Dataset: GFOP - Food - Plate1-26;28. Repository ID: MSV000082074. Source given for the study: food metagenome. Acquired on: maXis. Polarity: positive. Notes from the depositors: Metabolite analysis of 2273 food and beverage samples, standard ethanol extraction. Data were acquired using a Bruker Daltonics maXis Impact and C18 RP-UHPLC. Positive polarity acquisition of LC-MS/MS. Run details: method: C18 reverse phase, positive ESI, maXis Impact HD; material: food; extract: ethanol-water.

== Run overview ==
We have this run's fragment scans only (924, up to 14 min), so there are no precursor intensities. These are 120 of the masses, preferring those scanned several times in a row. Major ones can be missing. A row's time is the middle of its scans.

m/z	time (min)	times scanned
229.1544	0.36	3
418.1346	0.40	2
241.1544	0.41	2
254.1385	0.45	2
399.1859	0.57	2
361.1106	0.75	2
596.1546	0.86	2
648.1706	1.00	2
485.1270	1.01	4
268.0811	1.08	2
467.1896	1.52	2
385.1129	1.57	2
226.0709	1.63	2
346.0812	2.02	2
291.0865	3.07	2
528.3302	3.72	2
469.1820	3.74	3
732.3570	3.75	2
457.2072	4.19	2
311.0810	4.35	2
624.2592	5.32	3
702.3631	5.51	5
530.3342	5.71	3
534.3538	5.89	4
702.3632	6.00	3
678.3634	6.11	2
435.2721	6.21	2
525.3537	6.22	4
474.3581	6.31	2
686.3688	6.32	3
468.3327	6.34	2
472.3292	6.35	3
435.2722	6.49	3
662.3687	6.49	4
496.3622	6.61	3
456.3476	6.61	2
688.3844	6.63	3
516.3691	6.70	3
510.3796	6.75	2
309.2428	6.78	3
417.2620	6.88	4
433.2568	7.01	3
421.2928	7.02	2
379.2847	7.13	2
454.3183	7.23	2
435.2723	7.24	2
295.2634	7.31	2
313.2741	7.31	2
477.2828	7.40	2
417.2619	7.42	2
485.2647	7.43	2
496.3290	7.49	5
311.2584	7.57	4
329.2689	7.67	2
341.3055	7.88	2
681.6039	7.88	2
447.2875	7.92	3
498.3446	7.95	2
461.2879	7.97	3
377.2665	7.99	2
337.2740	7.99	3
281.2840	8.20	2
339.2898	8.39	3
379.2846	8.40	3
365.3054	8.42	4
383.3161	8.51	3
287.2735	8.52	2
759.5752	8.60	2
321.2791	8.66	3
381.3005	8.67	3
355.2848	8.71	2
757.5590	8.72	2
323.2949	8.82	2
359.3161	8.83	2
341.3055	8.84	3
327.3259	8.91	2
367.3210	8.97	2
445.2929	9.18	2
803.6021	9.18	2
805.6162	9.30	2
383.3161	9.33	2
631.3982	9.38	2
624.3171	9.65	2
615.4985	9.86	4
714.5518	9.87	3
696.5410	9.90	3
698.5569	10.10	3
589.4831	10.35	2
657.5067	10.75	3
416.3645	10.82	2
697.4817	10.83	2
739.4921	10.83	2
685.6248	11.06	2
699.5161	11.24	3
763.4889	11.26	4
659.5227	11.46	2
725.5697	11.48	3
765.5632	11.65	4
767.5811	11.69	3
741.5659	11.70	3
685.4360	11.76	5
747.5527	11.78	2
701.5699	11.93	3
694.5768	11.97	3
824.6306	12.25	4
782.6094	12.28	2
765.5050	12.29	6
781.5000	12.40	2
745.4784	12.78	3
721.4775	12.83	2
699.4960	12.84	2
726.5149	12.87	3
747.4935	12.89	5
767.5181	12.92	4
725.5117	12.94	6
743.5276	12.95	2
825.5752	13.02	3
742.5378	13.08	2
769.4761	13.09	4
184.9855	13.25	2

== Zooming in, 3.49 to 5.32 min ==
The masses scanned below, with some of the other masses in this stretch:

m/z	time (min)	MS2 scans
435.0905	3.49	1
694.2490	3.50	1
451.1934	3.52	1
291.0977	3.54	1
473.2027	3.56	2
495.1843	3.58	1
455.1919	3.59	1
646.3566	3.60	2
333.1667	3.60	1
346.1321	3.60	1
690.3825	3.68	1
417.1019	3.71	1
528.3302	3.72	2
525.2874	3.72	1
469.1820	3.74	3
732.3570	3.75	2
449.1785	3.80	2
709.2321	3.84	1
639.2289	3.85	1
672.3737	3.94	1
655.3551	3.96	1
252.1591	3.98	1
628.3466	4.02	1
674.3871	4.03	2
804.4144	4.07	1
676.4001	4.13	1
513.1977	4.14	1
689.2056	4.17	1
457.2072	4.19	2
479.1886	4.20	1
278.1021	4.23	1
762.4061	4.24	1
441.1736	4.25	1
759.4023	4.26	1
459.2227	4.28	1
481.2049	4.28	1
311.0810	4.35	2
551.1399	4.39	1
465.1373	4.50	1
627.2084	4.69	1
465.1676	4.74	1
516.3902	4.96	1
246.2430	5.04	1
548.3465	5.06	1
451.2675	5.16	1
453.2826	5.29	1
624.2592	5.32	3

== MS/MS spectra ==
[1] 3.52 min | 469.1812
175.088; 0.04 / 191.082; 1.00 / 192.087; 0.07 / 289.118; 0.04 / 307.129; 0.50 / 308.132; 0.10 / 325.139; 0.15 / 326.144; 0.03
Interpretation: Ion formula probably C21H29N2O10+. Estimated probability 0.85.
Peak assignments: m/z 325.139 C15H21N2O6+; m/z 307.129 C15H19N2O5+; m/z 289.118 C15H17N2O4+; m/z 191.082 C10H11N2O2+

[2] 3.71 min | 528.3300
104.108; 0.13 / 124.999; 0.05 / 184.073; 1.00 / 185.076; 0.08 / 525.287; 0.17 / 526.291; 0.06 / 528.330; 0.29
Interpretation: A weak lead: LPC 16:0;O2, C24H50NO9P, [M+H]+. Estimated probability 0.83.
Peak assignments: m/z 528.330 C24H51NO9P+ precursor; m/z 184.073 C5H15NO4P+; m/z 124.999 C2H6O4P+; m/z 104.108 C5H14NO+

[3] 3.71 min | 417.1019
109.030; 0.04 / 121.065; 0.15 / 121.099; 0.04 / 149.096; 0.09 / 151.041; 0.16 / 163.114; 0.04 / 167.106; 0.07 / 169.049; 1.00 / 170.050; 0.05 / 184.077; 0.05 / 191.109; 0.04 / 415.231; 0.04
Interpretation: Ion formula probably C17H21O12+. Estimated probability 0.61.
Peak assignments: m/z 169.049 C8H9O4+; m/z 149.096 C10H13O+; m/z 121.065 C8H9O+; m/z 109.030 C6H5O2+

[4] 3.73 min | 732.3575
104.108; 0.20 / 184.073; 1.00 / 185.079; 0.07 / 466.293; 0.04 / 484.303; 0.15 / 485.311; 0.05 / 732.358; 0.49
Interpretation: Tentative formulas, best first: C36H55NNaO13+ 0.38. Small ions: 104.108 C5H14NO+. Possible markers: 104.108 (choline).

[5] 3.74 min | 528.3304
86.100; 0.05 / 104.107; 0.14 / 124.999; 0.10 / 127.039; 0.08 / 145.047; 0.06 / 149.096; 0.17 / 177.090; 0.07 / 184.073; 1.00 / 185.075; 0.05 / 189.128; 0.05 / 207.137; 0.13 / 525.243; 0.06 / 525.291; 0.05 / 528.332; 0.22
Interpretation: Small ions: 149.096 C10H13O+, 104.107 C5H14NO+.

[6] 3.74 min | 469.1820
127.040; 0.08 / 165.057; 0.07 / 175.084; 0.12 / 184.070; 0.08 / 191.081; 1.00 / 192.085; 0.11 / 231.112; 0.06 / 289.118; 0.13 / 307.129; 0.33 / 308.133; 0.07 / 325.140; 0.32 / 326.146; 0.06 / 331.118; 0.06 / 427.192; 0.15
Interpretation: Ion formula probably C21H29N2O10+. Estimated probability 0.85.
Peak assignments: m/z 331.118 C18H19O6+; m/z 325.140 C15H21N2O6+; m/z 307.129 C15H19N2O5+; m/z 289.118 C15H17N2O4+; m/z 191.081 C10H11N2O2+

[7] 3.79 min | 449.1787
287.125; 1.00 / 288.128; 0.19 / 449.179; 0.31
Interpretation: Ion C21H30NaO9+, likely [M+Na]+ of C21H30O9; structure open. Estimated probability 0.93.
Peak assignments: m/z 449.179 C21H30NaO9+ precursor; m/z 287.125 C15H20NaO4+

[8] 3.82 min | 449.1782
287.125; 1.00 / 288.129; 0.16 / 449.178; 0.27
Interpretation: Ion C21H30NaO9+, likely [M+Na]+ of C21H30O9; structure open. Estimated probability 0.93.
Peak assignments: m/z 449.178 C21H30NaO9+ precursor; m/z 287.125 C15H20NaO4+

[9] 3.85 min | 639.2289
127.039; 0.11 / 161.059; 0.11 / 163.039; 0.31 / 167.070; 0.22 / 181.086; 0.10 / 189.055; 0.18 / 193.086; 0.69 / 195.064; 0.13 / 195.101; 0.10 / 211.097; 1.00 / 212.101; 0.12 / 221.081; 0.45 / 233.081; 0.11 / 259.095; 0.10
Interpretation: The ion is C30H39O15+. Estimated probability 0.94.
Peak assignments: m/z 233.081 C13H13O4+; m/z 221.081 C12H13O4+; m/z 211.097 C11H15O4+; m/z 195.101 C11H15O3+; m/z 193.086 C11H13O3+; m/z 189.055 C11H9O3+; m/z 181.086 C10H13O3+; m/z 167.070 C9H11O3+; m/z 163.039 C9H7O3+; m/z 161.059 C10H9O2+; m/z 127.039 C6H7O3+

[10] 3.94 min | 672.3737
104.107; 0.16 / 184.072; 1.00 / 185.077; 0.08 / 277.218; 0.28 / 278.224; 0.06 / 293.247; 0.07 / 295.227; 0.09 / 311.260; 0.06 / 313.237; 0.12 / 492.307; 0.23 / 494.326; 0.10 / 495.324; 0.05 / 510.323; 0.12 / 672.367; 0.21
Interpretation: Losses from the precursor: C6H10O5 to 510.323. Small ions: 104.107 C5H14NO+. Possible markers: 104.107 (choline).

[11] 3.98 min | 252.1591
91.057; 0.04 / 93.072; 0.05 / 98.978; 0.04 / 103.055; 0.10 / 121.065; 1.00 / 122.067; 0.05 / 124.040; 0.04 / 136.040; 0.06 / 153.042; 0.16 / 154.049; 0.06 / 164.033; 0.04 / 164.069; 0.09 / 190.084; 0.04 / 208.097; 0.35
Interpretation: Ion C14H22NO3+, likely [M+H]+ of C14H21NO3; structure open. Estimated probability 0.95.
Peak assignments: m/z 208.097 C11H14NO3+ loss of C3H8; m/z 153.042 C7H7NO3+•; m/z 136.040 C7H6NO2+; m/z 124.040 C6H6NO2+; m/z 121.065 C8H9O+; m/z 103.055 C8H7+

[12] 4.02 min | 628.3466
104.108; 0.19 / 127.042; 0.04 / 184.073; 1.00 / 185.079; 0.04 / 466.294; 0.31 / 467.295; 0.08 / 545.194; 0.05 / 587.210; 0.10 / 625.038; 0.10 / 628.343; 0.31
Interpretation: Tentative formulas, best first: C33H51NNaO9+ 0.19. Losses from the precursor: C6H10O5 to 466.294.

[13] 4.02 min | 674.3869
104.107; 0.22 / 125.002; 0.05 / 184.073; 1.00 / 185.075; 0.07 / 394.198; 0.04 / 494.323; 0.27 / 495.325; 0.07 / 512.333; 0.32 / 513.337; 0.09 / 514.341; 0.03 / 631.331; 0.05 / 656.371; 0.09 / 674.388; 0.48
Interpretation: Losses from the precursor: C6H10O5 to 512.333. Small ions: 104.107 C5H14NO+. Possible markers: 104.107 (choline).

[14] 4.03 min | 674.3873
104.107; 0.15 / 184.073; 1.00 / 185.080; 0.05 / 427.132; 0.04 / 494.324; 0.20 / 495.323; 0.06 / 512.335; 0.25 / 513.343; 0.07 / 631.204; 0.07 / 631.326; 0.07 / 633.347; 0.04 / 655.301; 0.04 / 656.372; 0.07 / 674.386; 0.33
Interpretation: Losses from the precursor: C6H10O5 to 512.335, C6H12O6 to 494.324. Small ions: 104.107 C5H14NO+.

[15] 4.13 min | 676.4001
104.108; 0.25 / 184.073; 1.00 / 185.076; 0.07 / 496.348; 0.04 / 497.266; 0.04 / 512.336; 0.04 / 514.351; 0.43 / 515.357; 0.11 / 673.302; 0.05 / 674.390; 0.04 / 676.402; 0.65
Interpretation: Level 4: C37H59NO8P+.
Peak assignments: m/z 676.402 C37H59NO8P+ precursor; m/z 184.073 C5H15NO4P+; m/z 104.108 C5H14NO+

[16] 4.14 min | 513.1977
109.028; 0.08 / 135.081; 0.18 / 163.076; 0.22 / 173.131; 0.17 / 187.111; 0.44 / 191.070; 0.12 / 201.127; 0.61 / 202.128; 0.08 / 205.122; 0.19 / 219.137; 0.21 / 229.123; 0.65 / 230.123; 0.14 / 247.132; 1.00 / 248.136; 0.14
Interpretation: Ion formula probably C24H33O12+. Another ion of the same compound would help confirm this.

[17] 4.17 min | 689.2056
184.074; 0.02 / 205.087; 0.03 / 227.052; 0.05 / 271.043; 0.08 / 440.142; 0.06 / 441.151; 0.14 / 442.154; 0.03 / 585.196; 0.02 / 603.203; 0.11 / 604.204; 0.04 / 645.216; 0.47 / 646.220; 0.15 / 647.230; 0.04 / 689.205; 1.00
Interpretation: Ion C31H38NaO16+, likely [M+Na]+ of C31H38O16; structure open. Estimated probability 0.95.
Peak assignments: m/z 689.205 C31H38NaO16+ precursor; m/z 645.216 C30H38NaO14+ loss of CO2; m/z 441.151 C22H26NaO8+; m/z 271.043 C9H12NaO8+; m/z 227.052 C8H12NaO6+; m/z 205.087 C12H13O3+

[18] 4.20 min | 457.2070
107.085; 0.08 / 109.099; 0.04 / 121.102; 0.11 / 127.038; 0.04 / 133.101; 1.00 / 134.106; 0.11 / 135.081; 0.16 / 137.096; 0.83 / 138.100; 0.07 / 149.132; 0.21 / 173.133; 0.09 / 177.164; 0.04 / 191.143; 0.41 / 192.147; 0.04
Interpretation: The ion is C22H33O10+. Estimated probability 0.98.
Peak assignments: m/z 191.143 C13H19O+; m/z 177.164 C13H21+; m/z 173.133 C13H17+; m/z 149.132 C11H17+; m/z 137.096 C9H13O+; m/z 135.081 C9H11O+; m/z 133.101 C10H13+; m/z 127.038 C6H7O3+; m/z 121.102 C9H13+; m/z 107.085 C8H11+

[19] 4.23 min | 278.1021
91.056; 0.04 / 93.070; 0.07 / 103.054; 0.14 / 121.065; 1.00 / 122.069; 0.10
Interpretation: Ion formula probably C14H16NO5+. Estimated probability 0.86.
Peak assignments: m/z 121.065 C8H9O+; m/z 103.054 C8H7+; m/z 93.070 C7H9+

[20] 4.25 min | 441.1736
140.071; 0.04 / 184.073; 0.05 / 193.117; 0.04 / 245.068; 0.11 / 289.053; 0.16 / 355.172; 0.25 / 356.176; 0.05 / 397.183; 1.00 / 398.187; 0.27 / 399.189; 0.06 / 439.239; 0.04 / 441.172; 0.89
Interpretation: Ion C19H30NaO10+, likely [M+Na]+ of C19H30O10; structure open. Estimated probability 0.92.
Peak assignments: m/z 441.172 C19H30NaO10+ precursor; m/z 397.183 C18H30NaO8+ loss of CO2; m/z 355.172 C16H28NaO7+ loss of C3H2O3; m/z 289.053 C9H14NaO9+

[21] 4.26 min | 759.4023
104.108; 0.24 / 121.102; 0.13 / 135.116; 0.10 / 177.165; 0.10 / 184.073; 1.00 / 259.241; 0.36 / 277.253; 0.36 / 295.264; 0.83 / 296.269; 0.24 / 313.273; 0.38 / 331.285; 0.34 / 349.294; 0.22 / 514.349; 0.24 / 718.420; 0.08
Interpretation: Small ions: 121.102 C9H13+, 104.108 C5H14NO+. Possible markers: 104.108 (choline).

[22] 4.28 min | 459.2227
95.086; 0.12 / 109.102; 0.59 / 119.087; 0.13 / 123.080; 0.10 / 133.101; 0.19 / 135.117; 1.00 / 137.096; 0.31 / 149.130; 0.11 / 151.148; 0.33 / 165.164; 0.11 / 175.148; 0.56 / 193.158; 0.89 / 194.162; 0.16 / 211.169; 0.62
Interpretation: Tentatively CC1=CC(=O)CC(C)(C)C1CCC(C)OC1OC(COC(=O)CC(=O)O)C(O)C(O)C1O or a related isomer (C22H34O10, [M+H]+). Estimated probability 0.68.
Peak assignments: m/z 211.169 C13H23O2+; m/z 193.158 C13H21O+; m/z 175.148 C13H19+; m/z 165.164 C12H21+; m/z 151.148 C11H19+; m/z 137.096 C9H13O+; m/z 135.117 C10H15+; m/z 133.101 C10H13+; m/z 123.080 C8H11O+; m/z 119.087 C9H11+; m/z 109.102 C8H13+; m/z 95.086 C7H11+

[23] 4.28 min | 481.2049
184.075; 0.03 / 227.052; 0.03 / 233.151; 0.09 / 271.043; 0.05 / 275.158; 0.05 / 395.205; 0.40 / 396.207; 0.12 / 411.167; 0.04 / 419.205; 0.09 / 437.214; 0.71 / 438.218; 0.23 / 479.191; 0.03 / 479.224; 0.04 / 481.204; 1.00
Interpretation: Comes out with scan 22, and together they fit one molecule, C22H34O10, as [M+H]+ there and [M+Na]+ here. So this ion is probably C22H34NaO10+.
Peak assignments: m/z 481.204 C22H34NaO10+ precursor; m/z 437.214 C21H34NaO8+ loss of CO2; m/z 419.205 C21H32NaO7+ loss of CH2O3; m/z 411.167 C20H27O9+; m/z 395.205 C19H32NaO7+ loss of C3H2O3; m/z 271.043 C9H12NaO8+

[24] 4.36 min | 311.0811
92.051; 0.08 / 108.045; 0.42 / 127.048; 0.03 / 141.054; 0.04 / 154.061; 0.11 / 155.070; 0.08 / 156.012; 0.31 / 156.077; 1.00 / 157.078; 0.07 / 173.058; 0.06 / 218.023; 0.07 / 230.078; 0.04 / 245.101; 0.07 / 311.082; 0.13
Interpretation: Likely Sulfadimethoxine, COc1cc(NS(=O)(=O)c2ccc(N)cc2)nc(OC)n1 (C12H14N4O4S, [M+H]+). Estimated probability 0.79. Likely class: Benzene and substituted derivatives.
Chance of each structure for C12H14N4O4S [M+H]+: Sulfadimethoxine, COc1cc(NS(=O)(=O)c2ccc(N)cc2)nc(OC)n1 (0.79); sulphamoprine, COc1cc(OC)nc(NS(=O)(=O)c2ccc(N)cc2)n1 (0.09); Sulfadoxine, COc1ncnc(NS(=O)(=O)c2ccc(N)cc2)c1OC (0.05); not listed (0.07)
Peak assignments: m/z 311.082 C12H15N4O4S+ precursor; m/z 218.023 C6H8N3O4S+ loss of C6H7N; m/z 156.077 C6H10N3O2+; m/z 156.012 C6H6NO2S+; m/z 154.061 C6H8N3O2+; m/z 108.045 C6H6NO+

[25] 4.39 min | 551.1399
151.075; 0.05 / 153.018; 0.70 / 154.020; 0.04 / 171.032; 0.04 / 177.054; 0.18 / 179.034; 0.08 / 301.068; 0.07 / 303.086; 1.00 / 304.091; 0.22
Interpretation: Ion C25H27O14+, likely [M+H]+ of C25H26O14; structure open. Estimated probability 0.96.
Chance of each structure for C25H26O14 [M+H]+: COc1ccc(C2CC(=O)c3c(O)cc(OC4OC(COC(=O)CC(=O)O)C(O)C(O)C4O)cc3O2)cc1O (in silico) (0.19); not listed (0.81)
Peak assignments: m/z 303.086 C16H15O6+; m/z 179.034 C9H7O4+; m/z 177.054 C10H9O3+; m/z 153.018 C7H5O4+; m/z 151.075 C9H11O2+

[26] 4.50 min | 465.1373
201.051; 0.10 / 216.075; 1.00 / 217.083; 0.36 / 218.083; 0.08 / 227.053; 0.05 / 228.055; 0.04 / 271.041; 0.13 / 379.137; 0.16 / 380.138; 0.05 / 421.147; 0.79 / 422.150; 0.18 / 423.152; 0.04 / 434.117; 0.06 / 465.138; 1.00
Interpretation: Ion C20H26NaO11+, likely [M+Na]+ of C20H26O11; structure open. Estimated probability 0.93.
Chance of each structure for C20H26O11 [M+Na]+: CC=Cc1cc(OC)c(OC2OC(COC(=O)CC(=O)O)C(O)C(O)C2O)c(OC)c1 (in silico) (0.18); not listed (0.82)
Peak assignments: m/z 465.138 C20H26NaO11+ precursor; m/z 421.147 C19H26NaO9+ loss of CO2; m/z 379.137 C17H24NaO8+ loss of C3H2O3; m/z 227.053 C8H12NaO6+; m/z 216.075 C11H13NaO3+•

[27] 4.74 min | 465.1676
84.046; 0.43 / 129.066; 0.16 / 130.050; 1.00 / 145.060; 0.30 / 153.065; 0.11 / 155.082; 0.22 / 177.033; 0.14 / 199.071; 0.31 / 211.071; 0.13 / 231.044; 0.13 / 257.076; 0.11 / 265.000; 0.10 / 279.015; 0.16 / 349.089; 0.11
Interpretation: Small ions: 155.082 C7H11N2O2+, 130.050 C5H8NO3+, 129.066 C5H9N2O2+.

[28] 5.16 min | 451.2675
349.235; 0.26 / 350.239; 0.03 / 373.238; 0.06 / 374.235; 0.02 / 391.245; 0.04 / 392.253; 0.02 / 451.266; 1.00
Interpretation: Ion C23H40NaO7+, likely [M+Na]+ of C23H40O7; structure open. Estimated probability 0.97.
Peak assignments: m/z 451.266 C23H40NaO7+ precursor; m/z 391.245 C21H36NaO5+ loss of C2H4O2; m/z 373.238 C23H33O4+; m/z 349.235 C19H34NaO4+

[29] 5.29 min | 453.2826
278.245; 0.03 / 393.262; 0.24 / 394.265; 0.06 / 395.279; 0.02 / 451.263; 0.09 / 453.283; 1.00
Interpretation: Ion C23H42NaO7+, likely [M+Na]+ of C23H42O7; structure open. This scan alone may not settle the call. Estimated probability 0.90.
Peak assignments: m/z 453.283 C23H42NaO7+ precursor; m/z 393.262 C21H38NaO5+ loss of C2H4O2

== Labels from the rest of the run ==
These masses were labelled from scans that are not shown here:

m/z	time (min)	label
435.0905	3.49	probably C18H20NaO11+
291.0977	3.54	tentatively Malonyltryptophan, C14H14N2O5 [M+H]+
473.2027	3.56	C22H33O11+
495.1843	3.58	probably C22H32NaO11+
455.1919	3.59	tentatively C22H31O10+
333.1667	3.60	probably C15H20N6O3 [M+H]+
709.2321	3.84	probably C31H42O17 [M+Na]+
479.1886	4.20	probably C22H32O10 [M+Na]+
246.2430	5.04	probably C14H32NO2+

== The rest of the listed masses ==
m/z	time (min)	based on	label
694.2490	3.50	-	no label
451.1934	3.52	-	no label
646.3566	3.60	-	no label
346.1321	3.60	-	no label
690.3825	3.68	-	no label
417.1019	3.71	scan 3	tentatively C17H21O12+
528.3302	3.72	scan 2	tentatively LPC 16:0;O2, C24H50NO9P [M+H]+
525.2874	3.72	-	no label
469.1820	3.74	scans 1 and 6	tentatively C21H29N2O10+
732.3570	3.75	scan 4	no label
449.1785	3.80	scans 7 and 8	probably C21H30O9 [M+Na]+
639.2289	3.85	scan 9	C30H39O15+
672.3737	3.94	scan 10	no label
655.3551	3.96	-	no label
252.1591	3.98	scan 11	probably C14H21NO3 [M+H]+
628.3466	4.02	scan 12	no label
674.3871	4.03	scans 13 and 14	no label
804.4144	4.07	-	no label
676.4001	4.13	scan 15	C37H59NO8P+
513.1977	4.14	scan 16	tentatively C24H33O12+
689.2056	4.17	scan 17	probably C31H38O16 [M+Na]+
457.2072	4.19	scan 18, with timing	probably [M+H]+ of the molecule that gives 479.1886 (C22H32O10)
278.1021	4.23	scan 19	tentatively C14H16NO5+
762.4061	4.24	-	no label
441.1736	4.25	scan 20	probably C19H30O10 [M+Na]+
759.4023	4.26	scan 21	no label
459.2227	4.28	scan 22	tentatively CC1=CC(=O)CC(C)(C)C1CCC(C)OC1OC(COC(=O)CC(=O)O)C(O)C(O)C1O or an isomer, C22H34O10 [M+H]+
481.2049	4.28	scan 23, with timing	probably [M+Na]+ of the molecule that gives 459.2227 (C22H34O10)
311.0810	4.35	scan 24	likely Sulfadimethoxine, C12H14N4O4S [M+H]+, often an added standard
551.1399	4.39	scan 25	probably C25H26O14 [M+H]+
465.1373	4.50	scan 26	probably C20H26O11 [M+Na]+
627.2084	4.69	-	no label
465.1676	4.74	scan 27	no label
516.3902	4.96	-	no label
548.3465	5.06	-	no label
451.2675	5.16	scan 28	probably C23H40O7 [M+Na]+
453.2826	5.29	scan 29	probably C23H42O7 [M+Na]+
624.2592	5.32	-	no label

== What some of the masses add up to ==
- At 4.20 min, 2 masses probably come from one molecule, C22H32O10: 479.1886 [M+Na]+ and 457.2072 [M+H]+.
- At 4.28 min, 2 masses probably come from one molecule, tentatively CC1=CC(=O)CC(C)(C)C1CCC(C)OC1OC(COC(=O)CC(=O)O)C(O)C(O)C1O or an isomer (C22H34O10): 459.2227 [M+H]+ and 481.2049 [M+Na]+.